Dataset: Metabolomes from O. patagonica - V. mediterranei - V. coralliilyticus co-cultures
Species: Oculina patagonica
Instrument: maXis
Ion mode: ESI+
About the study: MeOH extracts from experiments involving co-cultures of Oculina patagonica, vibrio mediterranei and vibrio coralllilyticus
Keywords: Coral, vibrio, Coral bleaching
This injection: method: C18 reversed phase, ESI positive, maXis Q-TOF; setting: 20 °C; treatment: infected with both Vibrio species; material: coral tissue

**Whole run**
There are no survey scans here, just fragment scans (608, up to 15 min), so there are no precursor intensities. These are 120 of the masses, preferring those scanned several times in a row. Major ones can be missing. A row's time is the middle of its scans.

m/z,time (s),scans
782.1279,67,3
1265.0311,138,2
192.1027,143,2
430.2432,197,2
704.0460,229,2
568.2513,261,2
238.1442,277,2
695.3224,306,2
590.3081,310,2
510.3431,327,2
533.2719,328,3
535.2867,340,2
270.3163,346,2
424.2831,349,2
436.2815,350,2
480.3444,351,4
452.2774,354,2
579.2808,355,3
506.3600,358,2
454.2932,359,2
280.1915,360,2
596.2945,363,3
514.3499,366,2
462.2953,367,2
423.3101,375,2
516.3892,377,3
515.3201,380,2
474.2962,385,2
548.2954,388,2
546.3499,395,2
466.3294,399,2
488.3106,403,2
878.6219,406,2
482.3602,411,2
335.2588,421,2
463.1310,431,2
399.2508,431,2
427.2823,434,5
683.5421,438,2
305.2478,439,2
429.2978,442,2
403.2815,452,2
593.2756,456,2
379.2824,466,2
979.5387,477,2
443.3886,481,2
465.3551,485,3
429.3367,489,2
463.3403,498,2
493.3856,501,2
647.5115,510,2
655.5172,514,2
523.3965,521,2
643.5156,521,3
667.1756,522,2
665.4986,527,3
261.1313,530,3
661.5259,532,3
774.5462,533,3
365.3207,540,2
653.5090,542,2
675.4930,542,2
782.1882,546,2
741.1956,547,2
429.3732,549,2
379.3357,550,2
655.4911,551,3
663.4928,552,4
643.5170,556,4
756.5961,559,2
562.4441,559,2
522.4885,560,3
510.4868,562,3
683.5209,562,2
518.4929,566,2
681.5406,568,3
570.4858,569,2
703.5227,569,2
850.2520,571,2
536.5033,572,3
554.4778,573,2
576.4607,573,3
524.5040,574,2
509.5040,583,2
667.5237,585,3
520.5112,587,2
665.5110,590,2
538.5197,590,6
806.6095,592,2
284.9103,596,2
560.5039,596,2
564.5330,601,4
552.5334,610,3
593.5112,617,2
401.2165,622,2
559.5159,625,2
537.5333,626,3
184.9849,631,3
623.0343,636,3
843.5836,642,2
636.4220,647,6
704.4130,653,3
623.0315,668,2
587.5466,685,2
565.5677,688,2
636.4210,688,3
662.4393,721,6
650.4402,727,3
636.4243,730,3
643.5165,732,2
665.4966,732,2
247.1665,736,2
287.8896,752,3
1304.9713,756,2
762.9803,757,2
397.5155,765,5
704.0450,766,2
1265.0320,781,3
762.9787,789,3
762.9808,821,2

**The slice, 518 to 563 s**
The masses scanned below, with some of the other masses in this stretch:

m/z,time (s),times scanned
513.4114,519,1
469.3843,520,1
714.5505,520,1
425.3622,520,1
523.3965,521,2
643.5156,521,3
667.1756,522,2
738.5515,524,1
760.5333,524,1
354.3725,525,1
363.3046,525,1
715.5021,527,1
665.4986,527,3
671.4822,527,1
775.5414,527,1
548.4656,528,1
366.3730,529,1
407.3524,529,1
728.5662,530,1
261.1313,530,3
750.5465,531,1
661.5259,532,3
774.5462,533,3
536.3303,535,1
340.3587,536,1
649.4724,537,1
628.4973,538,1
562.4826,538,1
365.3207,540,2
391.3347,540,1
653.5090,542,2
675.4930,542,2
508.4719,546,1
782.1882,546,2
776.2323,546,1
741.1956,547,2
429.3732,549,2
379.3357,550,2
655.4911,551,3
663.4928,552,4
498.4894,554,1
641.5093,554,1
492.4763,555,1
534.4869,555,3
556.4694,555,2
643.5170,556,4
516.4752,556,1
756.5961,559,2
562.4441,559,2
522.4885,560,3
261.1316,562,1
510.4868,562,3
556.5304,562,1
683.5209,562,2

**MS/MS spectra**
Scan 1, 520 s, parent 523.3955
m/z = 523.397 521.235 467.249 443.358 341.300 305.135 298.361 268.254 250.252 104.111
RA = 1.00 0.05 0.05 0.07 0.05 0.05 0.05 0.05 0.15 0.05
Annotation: Reads as siloxane background ion. This scan alone may not settle the call.

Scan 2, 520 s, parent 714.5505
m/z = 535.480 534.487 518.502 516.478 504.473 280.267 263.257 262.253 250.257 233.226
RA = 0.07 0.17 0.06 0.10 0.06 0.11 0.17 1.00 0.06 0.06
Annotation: Tentatively the lipid HexCer 34:2;O3 (C40H75NO9, [M+H]+).
Assigned peaks: m/z 233.226 C17H29+ | m/z 262.253 C18H32N+ | m/z 516.478 C34H62NO2+ (loss of C6H14O7) | m/z 534.487 C34H64NO3+ (loss of C6H12O6)

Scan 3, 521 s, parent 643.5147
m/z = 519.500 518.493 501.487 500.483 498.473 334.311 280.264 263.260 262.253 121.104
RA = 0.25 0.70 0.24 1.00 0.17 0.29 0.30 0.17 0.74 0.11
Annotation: Tentatively CCCCCCCCCC=CCCC=CC(O)C(COP(=O)(O)CCN)NC(=O)CCCCCCCCCCCCCCC or a related isomer (C36H71N2O5P, [M+H]+).
Structure candidates for C36H71N2O5P [M+H]+, most likely first: CCCCCCCCCC=CCCC=CC(O)C(COP(=O)(O)CCN)NC(=O)CCCCCCCCCCCCCCC (0.25) | other (0.75)
Assigned peaks: m/z 262.253 C18H32N+ | m/z 280.264 C18H34NO+ | m/z 334.311 C22H40NO+ | m/z 500.483 C34H62NO+ | m/z 518.493 C34H64NO2+ (loss of C2H8NO3P)

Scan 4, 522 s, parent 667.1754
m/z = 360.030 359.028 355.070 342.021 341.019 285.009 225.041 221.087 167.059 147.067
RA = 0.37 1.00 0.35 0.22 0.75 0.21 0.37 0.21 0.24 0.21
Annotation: Reads as siloxane background ion.

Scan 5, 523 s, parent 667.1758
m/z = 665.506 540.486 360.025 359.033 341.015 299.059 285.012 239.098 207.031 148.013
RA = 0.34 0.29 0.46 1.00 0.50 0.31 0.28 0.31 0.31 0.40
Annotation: Reads as siloxane background ion. This scan alone may not settle the call.

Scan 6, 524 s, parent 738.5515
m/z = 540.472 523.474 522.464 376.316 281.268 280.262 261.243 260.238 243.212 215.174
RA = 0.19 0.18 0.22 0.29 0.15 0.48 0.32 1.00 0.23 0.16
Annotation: Best ion formula, uncertain: C42H76NO9+.
Structure candidates for C42H75NO9 [M+H]+, most likely first: CCCCCCCCCCCCCCCCCCCCCCCC(=O)NC(COC1OC(CO)C(O)C(O)C1O)C(O)C(O)CCc1ccccc1 (0.14) | CCCCCCCCCCCCCCCCCCCCCCCC(=O)NC(COC1OC(CO)C(O)C(O)C1O)C(O)C(O)Cc1ccc(C)cc1 (0.06) | other (0.80)
Assigned peaks: m/z 243.212 C18H27+ | m/z 260.238 C18H30N+ | m/z 280.262 C18H34NO+ | m/z 523.474 C33H63O4+

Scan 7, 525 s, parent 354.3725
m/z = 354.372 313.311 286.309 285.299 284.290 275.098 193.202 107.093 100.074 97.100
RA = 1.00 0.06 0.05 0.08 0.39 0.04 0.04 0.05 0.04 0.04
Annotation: Best ion formula, uncertain: C23H48NO+.

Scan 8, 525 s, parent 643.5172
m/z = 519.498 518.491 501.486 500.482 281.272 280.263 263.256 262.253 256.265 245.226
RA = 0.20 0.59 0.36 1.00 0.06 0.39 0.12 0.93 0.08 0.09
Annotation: Tentatively CCCCCCCCCC=CCCC=CC(O)C(COP(=O)(O)CCN)NC(=O)CCCCCCCCCCCCCCC or a related isomer (C36H71N2O5P, [M+H]+).
Structure candidates for C36H71N2O5P [M+H]+, most likely first: CCCCCCCCCC=CCCC=CC(O)C(COP(=O)(O)CCN)NC(=O)CCCCCCCCCCCCCCC (0.26) | other (0.74)
Assigned peaks: m/z 245.226 C18H29+ | m/z 256.265 C16H34NO+ | m/z 262.253 C18H32N+ | m/z 280.263 C18H34NO+ | m/z 500.482 C34H62NO+ | m/z 518.491 C34H64NO2+ (loss of C2H8NO3P)

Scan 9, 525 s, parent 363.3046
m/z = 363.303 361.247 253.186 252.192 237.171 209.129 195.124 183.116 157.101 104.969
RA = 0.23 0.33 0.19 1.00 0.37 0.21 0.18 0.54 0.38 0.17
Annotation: Fragments with one fitting formula: 157.101 C12H13+.

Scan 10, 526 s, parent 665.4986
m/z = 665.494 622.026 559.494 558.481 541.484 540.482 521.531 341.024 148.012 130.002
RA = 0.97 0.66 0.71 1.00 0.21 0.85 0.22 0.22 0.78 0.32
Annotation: C36H71N2NaO5P+; most likely C36H71N2O5P as [M+Na]+. No structure assigned. This ion alone may not settle the call.
Assigned peaks: m/z 148.012 C2H8NNaO3P+ | m/z 521.531 C35H69O2+ (loss of CH2N2NaO3P) | m/z 665.494 precursor

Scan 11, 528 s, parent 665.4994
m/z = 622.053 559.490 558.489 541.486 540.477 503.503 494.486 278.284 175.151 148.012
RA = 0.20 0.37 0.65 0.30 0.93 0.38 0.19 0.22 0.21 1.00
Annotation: Ion formula C36H71N2NaO5P+; adduct and structure open. This ion alone may not settle the call.

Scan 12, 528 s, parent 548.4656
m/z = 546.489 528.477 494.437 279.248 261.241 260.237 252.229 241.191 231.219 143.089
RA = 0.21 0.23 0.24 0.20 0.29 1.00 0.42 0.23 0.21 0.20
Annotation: Best ion formula, uncertain: C34H62NO4+. Much of the strong signal is not assigned to this ion.

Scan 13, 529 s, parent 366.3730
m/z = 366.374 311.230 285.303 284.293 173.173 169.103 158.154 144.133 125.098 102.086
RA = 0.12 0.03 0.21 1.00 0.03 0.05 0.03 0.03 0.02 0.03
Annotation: [M+H]+ of C24H47NO; probably N-cyclohexyloctadecanamide, CCCCCCCCCCCCCCCCCC(=O)NC1CCCCC1 or a near isomer.
Assigned peaks: m/z 284.293 C18H38NO+ (loss of C6H10)

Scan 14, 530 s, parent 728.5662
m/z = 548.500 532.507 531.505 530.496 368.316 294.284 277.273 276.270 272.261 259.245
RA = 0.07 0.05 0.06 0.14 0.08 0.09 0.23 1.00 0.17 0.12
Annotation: Lipid HexCer 35:2;O3 (C41H77NO9, [M+H]+); chains and positions are not fixed.
Assigned peaks: m/z 272.261 C16H34NO2+ | m/z 276.270 C19H34N+ | m/z 368.316 C22H42NO3+ | m/z 530.496 C35H64NO2+ (loss of C6H14O7) | m/z 532.507 C35H66NO2+ (loss of C6H12O7) | m/z 548.500 C35H66NO3+ (loss of C6H12O6)

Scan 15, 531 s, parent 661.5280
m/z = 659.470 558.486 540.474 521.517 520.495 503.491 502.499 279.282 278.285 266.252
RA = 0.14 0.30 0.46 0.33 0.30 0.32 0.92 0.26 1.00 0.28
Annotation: Likely the lipid PE-Cer 34:1;O2 (C36H73N2O6P, [M+H]+).
Assigned peaks: m/z 278.285 C19H36N+ | m/z 279.282 C18H35N2+ | m/z 502.499 C34H64NO+ | m/z 503.491 C33H63N2O+

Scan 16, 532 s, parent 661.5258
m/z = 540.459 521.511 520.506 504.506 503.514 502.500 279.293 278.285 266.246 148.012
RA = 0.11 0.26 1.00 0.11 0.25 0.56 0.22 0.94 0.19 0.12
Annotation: C36H74N2O6P+; most likely C36H73N2O6P as [M+H]+. No structure assigned.
Assigned peaks: m/z 266.246 C17H32NO+ | m/z 278.285 C19H36N+ | m/z 502.500 C34H64NO+ | m/z 520.506 C34H66NO2+ (loss of C2H8NO4P)

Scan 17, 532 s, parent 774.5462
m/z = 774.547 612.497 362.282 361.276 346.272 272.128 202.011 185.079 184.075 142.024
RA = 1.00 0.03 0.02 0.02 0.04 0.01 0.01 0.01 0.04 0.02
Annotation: Formula only (level 4): ion C45H77NO7P+; adduct uncertain.
Assigned peaks: m/z 202.011 C3H9NO7P+ | m/z 272.128 C16H18NO3+ | m/z 361.276 C23H37O3+ | m/z 774.547 precursor

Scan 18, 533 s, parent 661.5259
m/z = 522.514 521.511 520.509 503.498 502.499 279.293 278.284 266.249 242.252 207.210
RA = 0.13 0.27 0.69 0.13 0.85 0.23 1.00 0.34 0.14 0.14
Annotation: C36H74N2O6P+; most likely C36H73N2O6P as [M+H]+. No structure assigned.
Assigned peaks: m/z 207.210 C15H27+ | m/z 266.249 C17H32NO+ | m/z 278.284 C19H36N+ | m/z 502.499 C34H64NO+ | m/z 520.509 C34H66NO2+ (loss of C2H8NO4P)

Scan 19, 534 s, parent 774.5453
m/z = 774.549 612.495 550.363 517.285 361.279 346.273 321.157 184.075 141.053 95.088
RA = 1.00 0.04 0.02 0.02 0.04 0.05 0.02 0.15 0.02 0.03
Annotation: Formula only (level 4): ion C45H77NO7P+; adduct uncertain.
Assigned peaks: m/z 346.273 C22H36NO2+ | m/z 550.363 C31H53NO5P+ | m/z 774.549 precursor

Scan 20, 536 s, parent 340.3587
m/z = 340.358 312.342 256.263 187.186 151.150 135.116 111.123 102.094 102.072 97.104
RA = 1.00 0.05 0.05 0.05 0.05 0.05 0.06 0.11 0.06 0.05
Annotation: Best ion formula, uncertain: C22H46NO+. This scan alone may not settle the call.

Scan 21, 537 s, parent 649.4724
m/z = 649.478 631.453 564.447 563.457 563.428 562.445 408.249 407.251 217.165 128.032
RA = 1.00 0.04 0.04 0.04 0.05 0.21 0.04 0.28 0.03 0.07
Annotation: Best ion formula, uncertain: C35H66N2NaO7+. This spectrum alone may not be enough to confirm it.
Structure candidates for C35H66N2O7 [M+Na]+, most likely first: CCCCCCCCCCCCCCC(=O)OC(CCCCCCC)CCCCCCC(=O)NCC(=O)NC(CO)C(=O)O (0.07) | CC(C)CCCCCCCCCCCC(=O)OC(CCCCCCCCCC(C)C)CC(=O)NCC(=O)NC(CO)C(=O)O (in silico) (0.07) | NAGlySer 14:0/16:0, CCCCCCCCCCCCCC(=O)OC(CCCCCCCC)CCCCCCC(=O)NCC(=O)NC(CO)C(=O)O (0.03) | other (0.83)
Assigned peaks: m/z 128.032 C3H7NNaO3+ | m/z 407.251 C20H36N2NaO5+ | m/z 649.478 precursor

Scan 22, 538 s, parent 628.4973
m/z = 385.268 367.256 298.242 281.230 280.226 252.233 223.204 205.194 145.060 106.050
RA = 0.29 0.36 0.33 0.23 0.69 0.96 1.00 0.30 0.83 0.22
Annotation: Fragments with one fitting formula: 145.060 C5H9N2O3+, 106.050 C3H8NO3+.

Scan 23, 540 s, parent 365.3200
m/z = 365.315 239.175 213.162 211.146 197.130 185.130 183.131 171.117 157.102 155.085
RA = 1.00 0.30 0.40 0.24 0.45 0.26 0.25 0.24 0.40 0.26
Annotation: Fragments with one fitting formula: 171.117 C13H15+, 157.102 C12H13+.

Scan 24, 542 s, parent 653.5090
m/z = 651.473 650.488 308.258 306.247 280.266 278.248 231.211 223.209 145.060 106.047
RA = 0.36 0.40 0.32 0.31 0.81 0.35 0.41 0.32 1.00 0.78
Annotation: C37H69N2O7+; most likely C37H68N2O7 as [M+H]+. No structure assigned.

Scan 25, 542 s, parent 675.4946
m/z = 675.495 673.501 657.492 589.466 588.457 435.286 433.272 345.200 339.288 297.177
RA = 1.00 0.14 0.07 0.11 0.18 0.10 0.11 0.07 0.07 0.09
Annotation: Elutes with scan 24, and the two masses fit one molecule, C37H68N2O7, as [M+H]+ there and [M+Na]+ here. The ion is then C37H68N2NaO7+.
Assigned peaks: m/z 297.177 C13H26N2NaO4+ | m/z 588.457 C34H63NNaO5+ (loss of C3H5NO2) | m/z 675.495 precursor

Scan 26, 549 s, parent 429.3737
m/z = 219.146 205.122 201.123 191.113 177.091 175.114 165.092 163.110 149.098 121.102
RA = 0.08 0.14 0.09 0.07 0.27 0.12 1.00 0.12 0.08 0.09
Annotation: Ion formula C29H49O2+; adduct and structure open.
Assigned peaks: m/z 121.102 C9H13+ | m/z 165.092 C10H13O2+ | m/z 177.091 C11H13O2+ | m/z 205.122 C13H17O2+

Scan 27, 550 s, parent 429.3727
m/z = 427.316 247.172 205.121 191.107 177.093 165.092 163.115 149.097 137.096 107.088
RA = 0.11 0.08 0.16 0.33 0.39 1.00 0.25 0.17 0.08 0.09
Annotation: Ion formula C29H49O2+; adduct and structure open. This scan alone may not settle the call.
Assigned peaks: m/z 137.096 C9H13O+ | m/z 149.097 C10H13O+ | m/z 165.092 C10H13O2+ | m/z 191.107 C12H15O2+ | m/z 205.121 C13H17O2+

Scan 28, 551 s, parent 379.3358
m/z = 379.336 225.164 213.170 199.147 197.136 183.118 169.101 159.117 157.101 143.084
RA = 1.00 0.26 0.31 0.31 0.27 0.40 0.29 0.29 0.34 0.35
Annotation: Best ion formula, uncertain: C28H43+.

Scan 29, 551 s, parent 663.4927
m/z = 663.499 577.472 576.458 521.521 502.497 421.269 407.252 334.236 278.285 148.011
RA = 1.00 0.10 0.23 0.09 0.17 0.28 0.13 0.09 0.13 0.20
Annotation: Best ion formula, uncertain: C36H68N2NaO7+. This ion alone may not settle the call.
Assigned peaks: m/z 278.285 C19H36N+ | m/z 407.252 C20H36N2NaO5+ | m/z 421.269 C21H38N2NaO5+ | m/z 576.458 C33H63NNaO5+ (loss of C3H5NO2) | m/z 663.499 precursor

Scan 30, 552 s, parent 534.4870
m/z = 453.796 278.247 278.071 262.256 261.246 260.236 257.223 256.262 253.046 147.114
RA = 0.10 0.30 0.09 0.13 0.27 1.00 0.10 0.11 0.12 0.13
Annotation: Best ion formula, uncertain: C34H64NO3+.
Assigned peaks: m/z 256.262 C16H34NO+ | m/z 260.236 C18H30N+ | m/z 278.247 C18H32NO+

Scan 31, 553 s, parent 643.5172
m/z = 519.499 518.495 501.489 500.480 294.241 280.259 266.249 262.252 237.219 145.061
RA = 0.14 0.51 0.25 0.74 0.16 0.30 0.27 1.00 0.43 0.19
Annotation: Best ion formula, uncertain: C36H72N2O5P+. This scan alone may not settle the call.

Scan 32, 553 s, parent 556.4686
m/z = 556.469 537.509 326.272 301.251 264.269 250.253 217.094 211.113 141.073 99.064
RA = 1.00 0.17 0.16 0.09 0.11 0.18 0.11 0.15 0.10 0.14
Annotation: Best ion formula, uncertain: C34H63NNaO3+. This ion alone may not settle the call.

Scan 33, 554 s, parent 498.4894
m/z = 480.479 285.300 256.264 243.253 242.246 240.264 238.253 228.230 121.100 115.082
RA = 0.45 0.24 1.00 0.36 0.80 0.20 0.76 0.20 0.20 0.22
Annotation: Tentatively the lipid Cer 31:0;O2 (C31H63NO3, [M+H]+).
Assigned peaks: m/z 121.100 C9H13+ | m/z 238.253 C16H32N+ | m/z 242.246 C15H32NO+ | m/z 256.264 C16H34NO+ | m/z 480.479 C31H62NO2+ (loss of H2O)

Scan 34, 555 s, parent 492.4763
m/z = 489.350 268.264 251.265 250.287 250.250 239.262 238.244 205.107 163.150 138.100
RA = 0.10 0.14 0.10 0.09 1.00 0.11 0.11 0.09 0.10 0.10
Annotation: Best ion formula, uncertain: C32H62NO2+. Much of the strong signal is not assigned to this ion.

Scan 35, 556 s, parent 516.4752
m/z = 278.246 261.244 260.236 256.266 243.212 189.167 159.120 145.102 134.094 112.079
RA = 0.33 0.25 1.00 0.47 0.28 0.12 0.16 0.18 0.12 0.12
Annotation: Ion formula C34H62NO2+; adduct and structure open.
Assigned peaks: m/z 145.102 C11H13+ | m/z 243.212 C18H27+ | m/z 256.266 C16H34NO+ | m/z 260.236 C18H30N+ | m/z 278.246 C18H32NO+

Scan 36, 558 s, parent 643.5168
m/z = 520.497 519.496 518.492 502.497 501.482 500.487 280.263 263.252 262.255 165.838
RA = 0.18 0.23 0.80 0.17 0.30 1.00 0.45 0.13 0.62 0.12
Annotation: Best ion formula, uncertain: C36H72N2O5P+.
Assigned peaks: m/z 262.255 C18H32N+ | m/z 280.263 C18H34NO+ | m/z 500.487 C34H62NO+ | m/z 502.497 C34H64NO+ (loss of C2H8NO4P) | m/z 518.492 C34H64NO2+ (loss of C2H8NO3P)

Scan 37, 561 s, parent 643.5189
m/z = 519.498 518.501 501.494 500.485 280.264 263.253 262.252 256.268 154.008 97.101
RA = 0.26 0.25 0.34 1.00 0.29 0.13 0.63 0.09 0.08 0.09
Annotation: C36H72N2O5P+; most likely C36H71N2O5P as [M+H]+. No structure assigned. This scan alone may not settle the call.
Structure candidates for C36H71N2O5P [M+H]+, most likely first: CCCCCCCCCC=CCCC=CC(O)C(COP(=O)(O)CCN)NC(=O)CCCCCCCCCCCCCCC (0.35) | other (0.65)
Assigned peaks: m/z 97.101 C7H13+ | m/z 262.252 C18H32N+ | m/z 280.264 C18H34NO+ | m/z 500.485 C34H62NO+

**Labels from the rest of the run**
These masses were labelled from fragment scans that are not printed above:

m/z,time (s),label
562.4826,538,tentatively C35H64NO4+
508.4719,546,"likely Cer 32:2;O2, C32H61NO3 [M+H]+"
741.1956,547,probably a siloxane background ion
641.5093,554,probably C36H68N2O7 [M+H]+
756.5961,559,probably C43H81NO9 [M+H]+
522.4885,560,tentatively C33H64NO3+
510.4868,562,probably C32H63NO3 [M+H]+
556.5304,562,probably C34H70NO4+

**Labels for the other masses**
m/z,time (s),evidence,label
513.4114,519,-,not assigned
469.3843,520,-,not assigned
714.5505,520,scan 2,"tentatively HexCer 34:2;O3, C40H75NO9 [M+H]+"
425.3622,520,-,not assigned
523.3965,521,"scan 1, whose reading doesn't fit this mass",not assigned
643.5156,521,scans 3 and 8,"tentatively CCCCCCCCCC=CCCC=CC(O)C(COP(=O)(O)CCN)NC(=O)CCCCCCCCCCCCCCC or an isomer, C36H71N2O5P [M+H]+"
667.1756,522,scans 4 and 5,probably a siloxane background ion
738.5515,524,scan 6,tentatively C42H76NO9+
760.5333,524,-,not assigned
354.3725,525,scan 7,tentatively C23H48NO+
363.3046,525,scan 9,not assigned
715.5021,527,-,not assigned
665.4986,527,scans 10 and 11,probably C36H71N2O5P [M+Na]+
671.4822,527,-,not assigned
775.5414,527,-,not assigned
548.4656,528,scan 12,tentatively C34H62NO4+ (the spectrum may be mixed)
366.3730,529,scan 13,"likely N-cyclohexyloctadecanamide or an isomer, C24H47NO [M+H]+, usually a lab contaminant"
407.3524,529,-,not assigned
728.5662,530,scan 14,"HexCer 35:2;O3, C41H77NO9 [M+H]+"
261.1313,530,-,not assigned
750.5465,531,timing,probably [M+Na]+ of the molecule that gives 728.5662 (HexCer 35:2;O3)
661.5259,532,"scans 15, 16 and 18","likely PE-Cer 34:1;O2, C36H73N2O6P [M+H]+"
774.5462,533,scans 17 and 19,C45H77NO7P+
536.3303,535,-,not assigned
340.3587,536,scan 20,tentatively C22H46NO+
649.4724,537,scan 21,tentatively C35H66N2NaO7+
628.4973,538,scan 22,not assigned
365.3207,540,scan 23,not assigned
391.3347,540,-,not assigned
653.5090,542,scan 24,probably C37H68N2O7 [M+H]+
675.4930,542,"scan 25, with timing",probably [M+Na]+ of the molecule that gives 653.5090 (C37H68N2O7)
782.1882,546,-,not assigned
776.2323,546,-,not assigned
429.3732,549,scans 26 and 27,C29H49O2+
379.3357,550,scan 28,tentatively C28H43+
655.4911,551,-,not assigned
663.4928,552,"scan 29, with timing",probably [M+Na]+ of the molecule that gives 641.5093 (C36H68N2O7)
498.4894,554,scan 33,"tentatively Cer 31:0;O2, C31H63NO3 [M+H]+"
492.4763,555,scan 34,tentatively C32H62NO2+ (the spectrum may be mixed)
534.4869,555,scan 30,tentatively C34H64NO3+
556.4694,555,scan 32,tentatively C34H63NNaO3+
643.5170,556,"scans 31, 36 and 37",probably C36H71N2O5P [M+H]+
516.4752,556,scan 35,C34H62NO2+
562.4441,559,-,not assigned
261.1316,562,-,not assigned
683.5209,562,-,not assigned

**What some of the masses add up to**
- At 530 s, 2 masses probably come from one molecule, HexCer 35:2;O3 (C41H77NO9): 728.5662 [M+H]+ and 750.5465 [M+Na]+.
- At 542 s, 2 masses probably come from one molecule, C37H68N2O7: 653.5090 [M+H]+ and 675.4930 [M+Na]+.
- At 554 s, 2 masses probably come from one molecule, C36H68N2O7: 641.5093 [M+H]+ and 663.4928 [M+Na]+.